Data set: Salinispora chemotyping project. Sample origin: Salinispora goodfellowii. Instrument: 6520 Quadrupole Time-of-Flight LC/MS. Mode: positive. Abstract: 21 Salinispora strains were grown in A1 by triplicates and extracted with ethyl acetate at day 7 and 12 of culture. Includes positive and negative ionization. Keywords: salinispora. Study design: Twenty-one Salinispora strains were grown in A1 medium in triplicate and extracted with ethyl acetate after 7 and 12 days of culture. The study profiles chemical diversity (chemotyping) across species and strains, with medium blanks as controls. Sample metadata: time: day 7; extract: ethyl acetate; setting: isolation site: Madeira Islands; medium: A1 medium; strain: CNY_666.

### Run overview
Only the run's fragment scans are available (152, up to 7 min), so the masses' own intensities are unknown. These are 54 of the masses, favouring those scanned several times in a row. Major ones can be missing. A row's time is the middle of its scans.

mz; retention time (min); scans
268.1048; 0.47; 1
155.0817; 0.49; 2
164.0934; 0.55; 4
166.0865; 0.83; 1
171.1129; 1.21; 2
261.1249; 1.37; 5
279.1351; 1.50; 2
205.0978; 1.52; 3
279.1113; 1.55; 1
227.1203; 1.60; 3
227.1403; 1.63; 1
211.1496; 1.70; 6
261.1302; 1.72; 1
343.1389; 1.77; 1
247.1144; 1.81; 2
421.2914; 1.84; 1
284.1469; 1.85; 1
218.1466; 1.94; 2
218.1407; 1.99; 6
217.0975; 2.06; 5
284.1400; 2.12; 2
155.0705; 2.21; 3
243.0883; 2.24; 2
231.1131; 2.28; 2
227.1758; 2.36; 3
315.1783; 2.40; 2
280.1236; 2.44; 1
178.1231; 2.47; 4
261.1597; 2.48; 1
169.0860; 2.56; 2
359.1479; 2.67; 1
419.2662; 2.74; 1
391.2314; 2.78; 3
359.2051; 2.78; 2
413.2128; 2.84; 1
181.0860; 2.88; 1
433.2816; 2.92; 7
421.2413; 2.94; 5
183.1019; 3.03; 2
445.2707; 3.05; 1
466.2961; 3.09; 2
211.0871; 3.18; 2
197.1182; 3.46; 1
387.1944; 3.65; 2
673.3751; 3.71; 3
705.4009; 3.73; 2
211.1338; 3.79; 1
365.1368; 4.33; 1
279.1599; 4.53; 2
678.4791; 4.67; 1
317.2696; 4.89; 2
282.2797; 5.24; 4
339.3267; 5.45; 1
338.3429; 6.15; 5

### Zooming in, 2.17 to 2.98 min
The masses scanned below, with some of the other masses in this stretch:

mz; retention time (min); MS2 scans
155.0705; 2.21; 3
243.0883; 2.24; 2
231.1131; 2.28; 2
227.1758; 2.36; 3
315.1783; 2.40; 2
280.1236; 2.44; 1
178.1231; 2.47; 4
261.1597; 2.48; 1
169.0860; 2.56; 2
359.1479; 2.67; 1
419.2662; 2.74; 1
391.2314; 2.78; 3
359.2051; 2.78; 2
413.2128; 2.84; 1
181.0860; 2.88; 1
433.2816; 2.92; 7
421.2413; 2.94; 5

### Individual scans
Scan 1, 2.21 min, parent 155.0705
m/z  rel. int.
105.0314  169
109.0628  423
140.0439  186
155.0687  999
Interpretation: The ion is C8H11O3+. This scan alone may not settle the call.

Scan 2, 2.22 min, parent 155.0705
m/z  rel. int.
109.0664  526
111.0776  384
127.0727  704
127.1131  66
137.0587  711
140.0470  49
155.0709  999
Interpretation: The ion is C8H11O3+. This scan alone may not settle the call.

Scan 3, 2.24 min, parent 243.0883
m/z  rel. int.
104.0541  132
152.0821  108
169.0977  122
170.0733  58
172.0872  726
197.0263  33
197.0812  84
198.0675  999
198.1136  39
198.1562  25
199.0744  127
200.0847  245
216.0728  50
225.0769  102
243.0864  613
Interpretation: The ion is C12H11N4O2+. This scan alone may not settle the call.

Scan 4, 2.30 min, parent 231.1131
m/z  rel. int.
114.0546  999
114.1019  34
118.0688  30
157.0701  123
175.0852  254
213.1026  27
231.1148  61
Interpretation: Ion C13H15N2O2+, likely [M+H]+ of C13H14N2O2; structure open.
Peak formulas, by exact mass:
- 231.1148 = C13H15N2O2+ (precursor)
- 175.0852 = C10H11N2O+ (loss of C3H4O)
- 114.0546 = C5H8NO2+
Chance of each structure for C13H14N2O2 [M+H]+:
- N-[2-(1H-indol-3-yl)-2-oxoethyl]propanamide, CCC(=O)NCC(=O)c1c[nH]c2ccccc12 48%
- none of these 52%

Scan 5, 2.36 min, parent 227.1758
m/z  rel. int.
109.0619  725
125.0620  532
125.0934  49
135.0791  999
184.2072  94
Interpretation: Best ion formula, uncertain: C12H23N2O2+. Much of the strong signal is not assigned to this ion.

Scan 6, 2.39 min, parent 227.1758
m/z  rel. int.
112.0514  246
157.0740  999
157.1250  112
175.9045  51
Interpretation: Best ion formula, uncertain: C12H23N2O2+. This scan alone may not settle the call. Much of the strong signal is not assigned to this ion.

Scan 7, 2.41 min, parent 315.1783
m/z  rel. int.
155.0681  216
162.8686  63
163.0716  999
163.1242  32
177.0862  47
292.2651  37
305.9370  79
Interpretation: No confident formula. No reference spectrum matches.

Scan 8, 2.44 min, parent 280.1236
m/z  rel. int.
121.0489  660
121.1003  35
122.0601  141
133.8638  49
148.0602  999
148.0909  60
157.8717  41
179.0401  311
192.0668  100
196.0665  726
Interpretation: The ion is C12H18N5OS+. This scan alone may not settle the call. Much of the strong signal is not assigned to this ion.

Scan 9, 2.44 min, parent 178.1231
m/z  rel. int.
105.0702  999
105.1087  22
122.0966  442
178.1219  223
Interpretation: Ion C11H16NO+, likely [M+H]+ of C11H15NO; structure open.
Peak formulas, by exact mass:
- 178.1219 = C11H16NO+ (precursor)
- 122.0966 = C8H12N+ (loss of C3H4O)
- 105.0702 = C8H9+ (loss of C3H7NO)
Chance of each structure for C11H15NO [M+H]+:
- N-Phenethylpropionamide, CCC(=O)NCCc1ccccc1 12%
- none of these 88%

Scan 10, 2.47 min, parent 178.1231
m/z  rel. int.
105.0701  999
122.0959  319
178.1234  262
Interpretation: [M+H]+ of C11H15NO; best candidate, uncertain: N-Phenethylpropionamide, CCC(=O)NCCc1ccccc1.
Peak formulas, by exact mass:
- 178.1234 = C11H16NO+ (precursor)
- 122.0959 = C8H12N+ (loss of C3H4O)
- 105.0701 = C8H9+ (loss of C3H7NO)
Chance of each structure for C11H15NO [M+H]+:
- N-Phenethylpropionamide, CCC(=O)NCCc1ccccc1 58%
- 1-(2-phenylethylamino)propan-2-one, CC(=O)CNCCc1ccccc1 8%
- none of these 34%

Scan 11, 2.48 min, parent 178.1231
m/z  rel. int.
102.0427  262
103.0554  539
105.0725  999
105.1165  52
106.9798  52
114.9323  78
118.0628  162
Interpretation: The ion is C11H16NO+. Much of the strong signal is not assigned to this ion.

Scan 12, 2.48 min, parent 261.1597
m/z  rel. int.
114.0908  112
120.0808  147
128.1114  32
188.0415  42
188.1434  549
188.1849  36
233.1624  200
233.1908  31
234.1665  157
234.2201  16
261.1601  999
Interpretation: Best ion formula, uncertain: C15H21N2O2+.
Peak formulas, by exact mass:
- 261.1601 = C15H21N2O2+ (precursor)
- 188.1434 = C13H18N+ (loss of C2H3NO2)
- 120.0808 = C8H10N+
- 114.0908 = C6H12NO+

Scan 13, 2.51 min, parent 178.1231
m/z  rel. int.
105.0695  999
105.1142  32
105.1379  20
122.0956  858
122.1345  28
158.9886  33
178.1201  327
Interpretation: Ion C11H16NO+, likely [M+H]+ of C11H15NO; structure open.
Peak formulas, by exact mass:
- 122.0956 = C8H12N+ (loss of C3H4O)
- 105.0695 = C8H9+ (loss of C3H7NO)
Chance of each structure for C11H15NO [M+H]+:
- N-Phenethylpropionamide, CCC(=O)NCCc1ccccc1 12%
- none of these 88%

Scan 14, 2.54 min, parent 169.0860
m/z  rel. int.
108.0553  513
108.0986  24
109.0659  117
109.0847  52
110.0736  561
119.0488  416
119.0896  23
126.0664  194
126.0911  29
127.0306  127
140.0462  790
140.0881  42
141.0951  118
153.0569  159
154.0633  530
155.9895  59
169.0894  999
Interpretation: Ranked ion formulas (unconfirmed): C9H13O3+, score 0.62. The first would be C9H12O3 as [M+H]+. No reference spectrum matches.

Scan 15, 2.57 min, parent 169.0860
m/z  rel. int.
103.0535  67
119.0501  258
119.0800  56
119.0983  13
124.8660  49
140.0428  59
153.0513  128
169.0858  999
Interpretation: Ion C9H13O3+, likely [M+H]+ of C9H12O3; structure open.
Peak formulas, by exact mass:
- 169.0858 = C9H13O3+ (precursor)
- 119.0501 = C8H7O+
- 103.0535 = C8H7+
Chance of each structure for C9H12O3 [M+H]+:
- 1-methoxybicyclo[2.2.1]hept-5-ene-2-carboxylic acid, COC12C=CC(CC1C(=O)O)C2 8%
- 1-(furan-3-yl)-3-methoxycyclobutan-1-ol, COC1CC(O)(c2ccoc2)C1 5%
- (1-hydroperoxy-1-methoxyethyl)benzene, COC(C)(OO)c1ccccc1 4%
- none of these 83%

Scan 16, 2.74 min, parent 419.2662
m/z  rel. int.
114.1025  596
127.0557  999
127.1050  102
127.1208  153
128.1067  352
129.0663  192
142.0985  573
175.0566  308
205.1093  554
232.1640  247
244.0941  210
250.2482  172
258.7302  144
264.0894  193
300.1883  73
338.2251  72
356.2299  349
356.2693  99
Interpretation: Best ion formula, uncertain: C22H35N4O4+. This scan alone may not settle the call.
Peak formulas, by exact mass:
- 356.2299 = C21H30N3O2+ (loss of CH5NO2)
- 244.0941 = C12H12N4O2+•
- 232.1640 = C10H22N3O3+
- 129.0663 = C5H9N2O2+
- 128.1067 = C7H14NO+
- 114.1025 = C5H12N3+

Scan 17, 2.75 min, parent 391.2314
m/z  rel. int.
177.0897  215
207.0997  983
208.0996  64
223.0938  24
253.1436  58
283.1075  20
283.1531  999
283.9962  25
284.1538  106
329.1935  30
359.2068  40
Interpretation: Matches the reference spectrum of Hexa(methoxymethyl)melamine. Formula C15H30N6O6, ion [M+H]+, structure COCN(COC)c1nc(N(COC)COC)nc(N(COC)COC)n1.
Peak formulas, by exact mass:
- 329.1935 = C13H25N6O4+ (loss of C2H6O2)
- 283.1531 = C13H21N3O4+•
- 177.0897 = C11H13O2+

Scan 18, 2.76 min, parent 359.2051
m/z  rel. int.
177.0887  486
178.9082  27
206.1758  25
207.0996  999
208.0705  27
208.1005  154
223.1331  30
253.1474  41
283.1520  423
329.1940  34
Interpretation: The ion is C14H27N6O5+. Likely class: Organonitrogen compounds.
Peak formulas, by exact mass:
- 207.0996 = C10H13N3O2+•
- 177.0887 = C7H9N6+

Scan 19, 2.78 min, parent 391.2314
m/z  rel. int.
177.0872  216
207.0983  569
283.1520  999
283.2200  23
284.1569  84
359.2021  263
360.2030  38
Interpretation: [M+H]+ of C15H30N6O6: Hexa(methoxymethyl)melamine, COCN(COC)c1nc(N(COC)COC)nc(N(COC)COC)n1. Likely class: Organonitrogen compounds.
Peak formulas, by exact mass:
- 359.2021 = C14H27N6O5+ (loss of CH4O)
- 283.1520 = C13H21N3O4+•
Chance of each structure for C15H30N6O6 [M+H]+:
- Hexa(methoxymethyl)melamine, COCN(COC)c1nc(N(COC)COC)nc(N(COC)COC)n1 95%
- none of these 5%

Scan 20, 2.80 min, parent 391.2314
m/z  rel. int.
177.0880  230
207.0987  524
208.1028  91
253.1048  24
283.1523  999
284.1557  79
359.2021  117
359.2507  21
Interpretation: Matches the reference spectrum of Hexa(methoxymethyl)melamine. Formula C15H30N6O6, ion [M+H]+, structure COCN(COC)c1nc(N(COC)COC)nc(N(COC)COC)n1. Compound class: Organic nitrogen compounds > Organonitrogen compounds.
Peak formulas, by exact mass:
- 359.2021 = C14H27N6O5+ (loss of CH4O)
- 283.1523 = C13H21N3O4+•

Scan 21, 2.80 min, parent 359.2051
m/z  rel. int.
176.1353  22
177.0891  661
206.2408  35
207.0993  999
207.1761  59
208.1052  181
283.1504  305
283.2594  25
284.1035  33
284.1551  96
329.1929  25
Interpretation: The ion is C14H27N6O5+. Likely class: Organonitrogen compounds.
Peak formulas, by exact mass:
- 283.1504 = C11H19N6O3+ (loss of C3H8O2)
- 207.0993 = C10H13N3O2+•

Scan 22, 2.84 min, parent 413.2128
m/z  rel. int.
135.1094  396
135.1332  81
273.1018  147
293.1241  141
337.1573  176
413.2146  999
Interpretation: Appears at about the same time as scan 17, and the two masses fit one molecule, C15H30N6O6, as [M+H]+ there and [M+Na]+ here. That would make the ion C15H30N6NaO6+.

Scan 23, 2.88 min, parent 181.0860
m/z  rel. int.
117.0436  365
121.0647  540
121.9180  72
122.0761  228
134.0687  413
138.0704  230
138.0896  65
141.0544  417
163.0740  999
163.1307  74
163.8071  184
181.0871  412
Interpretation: Ion C10H13O3+, likely [M+H]+ of C10H12O3; structure open.
Peak formulas, by exact mass:
- 181.0871 = C10H13O3+ (precursor)
- 163.0740 = C10H11O2+ (loss of H2O)
- 141.0544 = C7H9O3+ (loss of C3H4)
- 121.0647 = C8H9O+ (loss of C2H4O2)
Chance of each structure for C10H12O3 [M+H]+:
- 3-(3-Methoxyphenyl)propionic acid, COc1cccc(CCC(=O)O)c1 18%
- (4-Acetylphenyl)-1,2-ethanediol, CC(=O)c1ccc(C(O)CO)cc1 6%
- 1-acetyl-2,4-dimethoxybenzene, COc1ccc(C(C)=O)c(OC)c1 4%
- none of these 72%

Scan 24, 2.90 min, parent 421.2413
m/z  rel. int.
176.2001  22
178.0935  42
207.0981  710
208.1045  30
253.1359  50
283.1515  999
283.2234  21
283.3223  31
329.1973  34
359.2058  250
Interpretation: Likely COCOCN(COC)c1nc(N(COC)COC)nc(N(COC)COC)n1 (C16H32N6O7, [M+H]+). Likely class: Organonitrogen compounds.
Peak formulas, by exact mass:
- 359.2058 = C14H27N6O5+ from *CN(COC)c1nc(N(COC)COC)nc(N(COC)COC)n1
Chance of each structure for C16H32N6O7 [M+H]+:
- COCOCN(COC)c1nc(N(COC)COC)nc(N(COC)COC)n1 74%
- none of these 26%

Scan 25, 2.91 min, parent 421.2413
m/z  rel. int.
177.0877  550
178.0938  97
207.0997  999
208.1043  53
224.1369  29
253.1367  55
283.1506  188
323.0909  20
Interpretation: Likely COCOCN(COC)c1nc(N(COC)COC)nc(N(COC)COC)n1 (C16H32N6O7, [M+H]+). Likely class: Organonitrogen compounds.
Peak formulas, by exact mass:
- 283.1506 = C10H23N2O7+
Chance of each structure for C16H32N6O7 [M+H]+:
- COCOCN(COC)c1nc(N(COC)COC)nc(N(COC)COC)n1 75%
- none of these 25%

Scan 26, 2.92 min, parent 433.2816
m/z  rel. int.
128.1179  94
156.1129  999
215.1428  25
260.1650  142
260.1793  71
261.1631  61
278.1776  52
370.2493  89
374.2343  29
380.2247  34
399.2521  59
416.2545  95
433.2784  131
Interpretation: Best ion formula, uncertain: C23H37N4O4+.
Peak formulas, by exact mass:
- 433.2784 = C23H37N4O4+ (precursor)
- 416.2545 = C23H34N3O4+ (loss of NH3)
- 370.2493 = C22H32N3O2+ (loss of CH5NO2)
- 261.1631 = C20H21+
- 260.1650 = C16H22NO2+
- 156.1129 = C7H14N3O+
- 128.1179 = C6H14N3+

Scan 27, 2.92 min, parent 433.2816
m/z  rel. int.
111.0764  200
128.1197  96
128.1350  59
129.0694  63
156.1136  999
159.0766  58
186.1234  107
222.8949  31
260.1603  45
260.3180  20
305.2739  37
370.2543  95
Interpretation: Best ion formula, uncertain: C23H37N4O4+.
Peak formulas, by exact mass:
- 260.1603 = C11H22N3O4+
- 186.1234 = C8H16N3O2+
- 159.0766 = C6H11N2O3+
- 156.1136 = C7H14N3O+
- 129.0694 = C10H9+

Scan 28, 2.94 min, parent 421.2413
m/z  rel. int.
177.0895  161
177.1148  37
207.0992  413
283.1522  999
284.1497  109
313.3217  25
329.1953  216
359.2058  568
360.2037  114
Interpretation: Likely COCOCN(COC)c1nc(N(COC)COC)nc(N(COC)COC)n1 (C16H32N6O7, [M+H]+). Likely class: Organonitrogen compounds.
Peak formulas, by exact mass:
- 359.2058 = C14H27N6O5+ from *CN(COC)c1nc(N(COC)COC)nc(N(COC)COC)n1
- 329.1953 = C15H27N3O5+•
- 207.0992 = C8H11N6O+
Chance of each structure for C16H32N6O7 [M+H]+:
- COCOCN(COC)c1nc(N(COC)COC)nc(N(COC)COC)n1 74%
- none of these 26%

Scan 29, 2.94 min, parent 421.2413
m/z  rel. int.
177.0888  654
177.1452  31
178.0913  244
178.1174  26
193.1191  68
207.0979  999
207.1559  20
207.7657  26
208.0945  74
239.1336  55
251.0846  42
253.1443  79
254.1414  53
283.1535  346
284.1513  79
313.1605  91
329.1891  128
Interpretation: Likely COCOCN(COC)c1nc(N(COC)COC)nc(N(COC)COC)n1 (C16H32N6O7, [M+H]+).
Peak formulas, by exact mass:
- 239.1336 = C7H19N4O5+
- 177.0888 = C7H9N6+
Chance of each structure for C16H32N6O7 [M+H]+:
- COCOCN(COC)c1nc(N(COC)COC)nc(N(COC)COC)n1 74%
- none of these 26%

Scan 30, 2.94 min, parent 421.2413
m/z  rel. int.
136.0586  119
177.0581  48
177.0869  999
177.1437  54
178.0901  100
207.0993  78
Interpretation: Likely COCOCN(COC)c1nc(N(COC)COC)nc(N(COC)COC)n1 (C16H32N6O7, [M+H]+). Likely class: Organonitrogen compounds. This scan alone may not settle the call.
Peak formulas, by exact mass:
- 207.0993 = C8H11N6O+
Chance of each structure for C16H32N6O7 [M+H]+:
- COCOCN(COC)c1nc(N(COC)COC)nc(N(COC)COC)n1 71%
- none of these 29%

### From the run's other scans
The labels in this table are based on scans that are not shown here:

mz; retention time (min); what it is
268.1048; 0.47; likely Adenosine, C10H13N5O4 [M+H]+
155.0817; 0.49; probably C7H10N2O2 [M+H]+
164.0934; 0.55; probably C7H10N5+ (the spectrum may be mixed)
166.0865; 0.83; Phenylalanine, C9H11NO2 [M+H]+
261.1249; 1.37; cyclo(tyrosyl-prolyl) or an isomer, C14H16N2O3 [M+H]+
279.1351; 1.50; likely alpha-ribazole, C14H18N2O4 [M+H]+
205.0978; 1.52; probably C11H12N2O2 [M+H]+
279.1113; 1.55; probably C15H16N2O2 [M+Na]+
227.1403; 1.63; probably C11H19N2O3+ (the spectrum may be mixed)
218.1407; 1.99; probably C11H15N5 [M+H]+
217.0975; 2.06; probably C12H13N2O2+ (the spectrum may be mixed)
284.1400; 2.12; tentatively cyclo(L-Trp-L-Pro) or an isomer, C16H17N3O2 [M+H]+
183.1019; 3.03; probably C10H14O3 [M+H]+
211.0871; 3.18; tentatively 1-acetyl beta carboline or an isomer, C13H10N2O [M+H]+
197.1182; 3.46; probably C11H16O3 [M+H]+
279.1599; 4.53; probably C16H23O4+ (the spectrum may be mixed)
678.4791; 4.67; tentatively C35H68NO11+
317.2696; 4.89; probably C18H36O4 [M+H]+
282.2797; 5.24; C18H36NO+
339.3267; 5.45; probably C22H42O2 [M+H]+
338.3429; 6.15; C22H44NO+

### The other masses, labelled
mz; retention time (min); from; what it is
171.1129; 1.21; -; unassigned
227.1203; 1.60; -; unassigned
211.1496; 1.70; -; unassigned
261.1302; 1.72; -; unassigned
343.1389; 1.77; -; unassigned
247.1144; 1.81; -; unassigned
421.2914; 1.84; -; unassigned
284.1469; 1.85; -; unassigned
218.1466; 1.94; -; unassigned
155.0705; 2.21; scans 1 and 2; probably C8H11O3+
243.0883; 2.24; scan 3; probably C12H11N4O2+
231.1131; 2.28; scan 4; probably C13H14N2O2 [M+H]+
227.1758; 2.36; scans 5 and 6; tentatively C12H23N2O2+ (the spectrum may be mixed)
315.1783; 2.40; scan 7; unassigned
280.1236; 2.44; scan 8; probably C12H18N5OS+ (the spectrum may be mixed)
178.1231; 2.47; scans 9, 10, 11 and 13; tentatively N-Phenethylpropionamide, C11H15NO [M+H]+
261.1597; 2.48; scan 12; tentatively C15H21N2O2+
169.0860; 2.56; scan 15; probably C9H12O3 [M+H]+
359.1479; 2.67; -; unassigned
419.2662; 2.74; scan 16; tentatively C22H35N4O4+
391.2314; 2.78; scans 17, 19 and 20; putatively Hexa(methoxymethyl)melamine, C15H30N6O6 [M+H]+, usually a lab contaminant
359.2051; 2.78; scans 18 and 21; C14H27N6O5+
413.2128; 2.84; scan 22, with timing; probably [M+Na]+ of the molecule that gives 391.2314 (putatively Hexa(methoxymethyl)melamine), usually a lab contaminant
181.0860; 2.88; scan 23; probably C10H12O3 [M+H]+
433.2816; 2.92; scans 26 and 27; tentatively C23H37N4O4+
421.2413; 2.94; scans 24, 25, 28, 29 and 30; likely COCOCN(COC)c1nc(N(COC)COC)nc(N(COC)COC)n1, C16H32N6O7 [M+H]+, usually a lab contaminant
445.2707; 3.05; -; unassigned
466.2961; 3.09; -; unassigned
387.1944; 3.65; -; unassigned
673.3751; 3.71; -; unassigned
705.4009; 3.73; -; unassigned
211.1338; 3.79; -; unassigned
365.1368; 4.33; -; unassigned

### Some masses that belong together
- At 2.78 min, 2 masses probably come from one molecule, putatively Hexa(methoxymethyl)melamine (C15H30N6O6), usually a lab contaminant: 391.2314 [M+H]+ and 413.2128 [M+Na]+.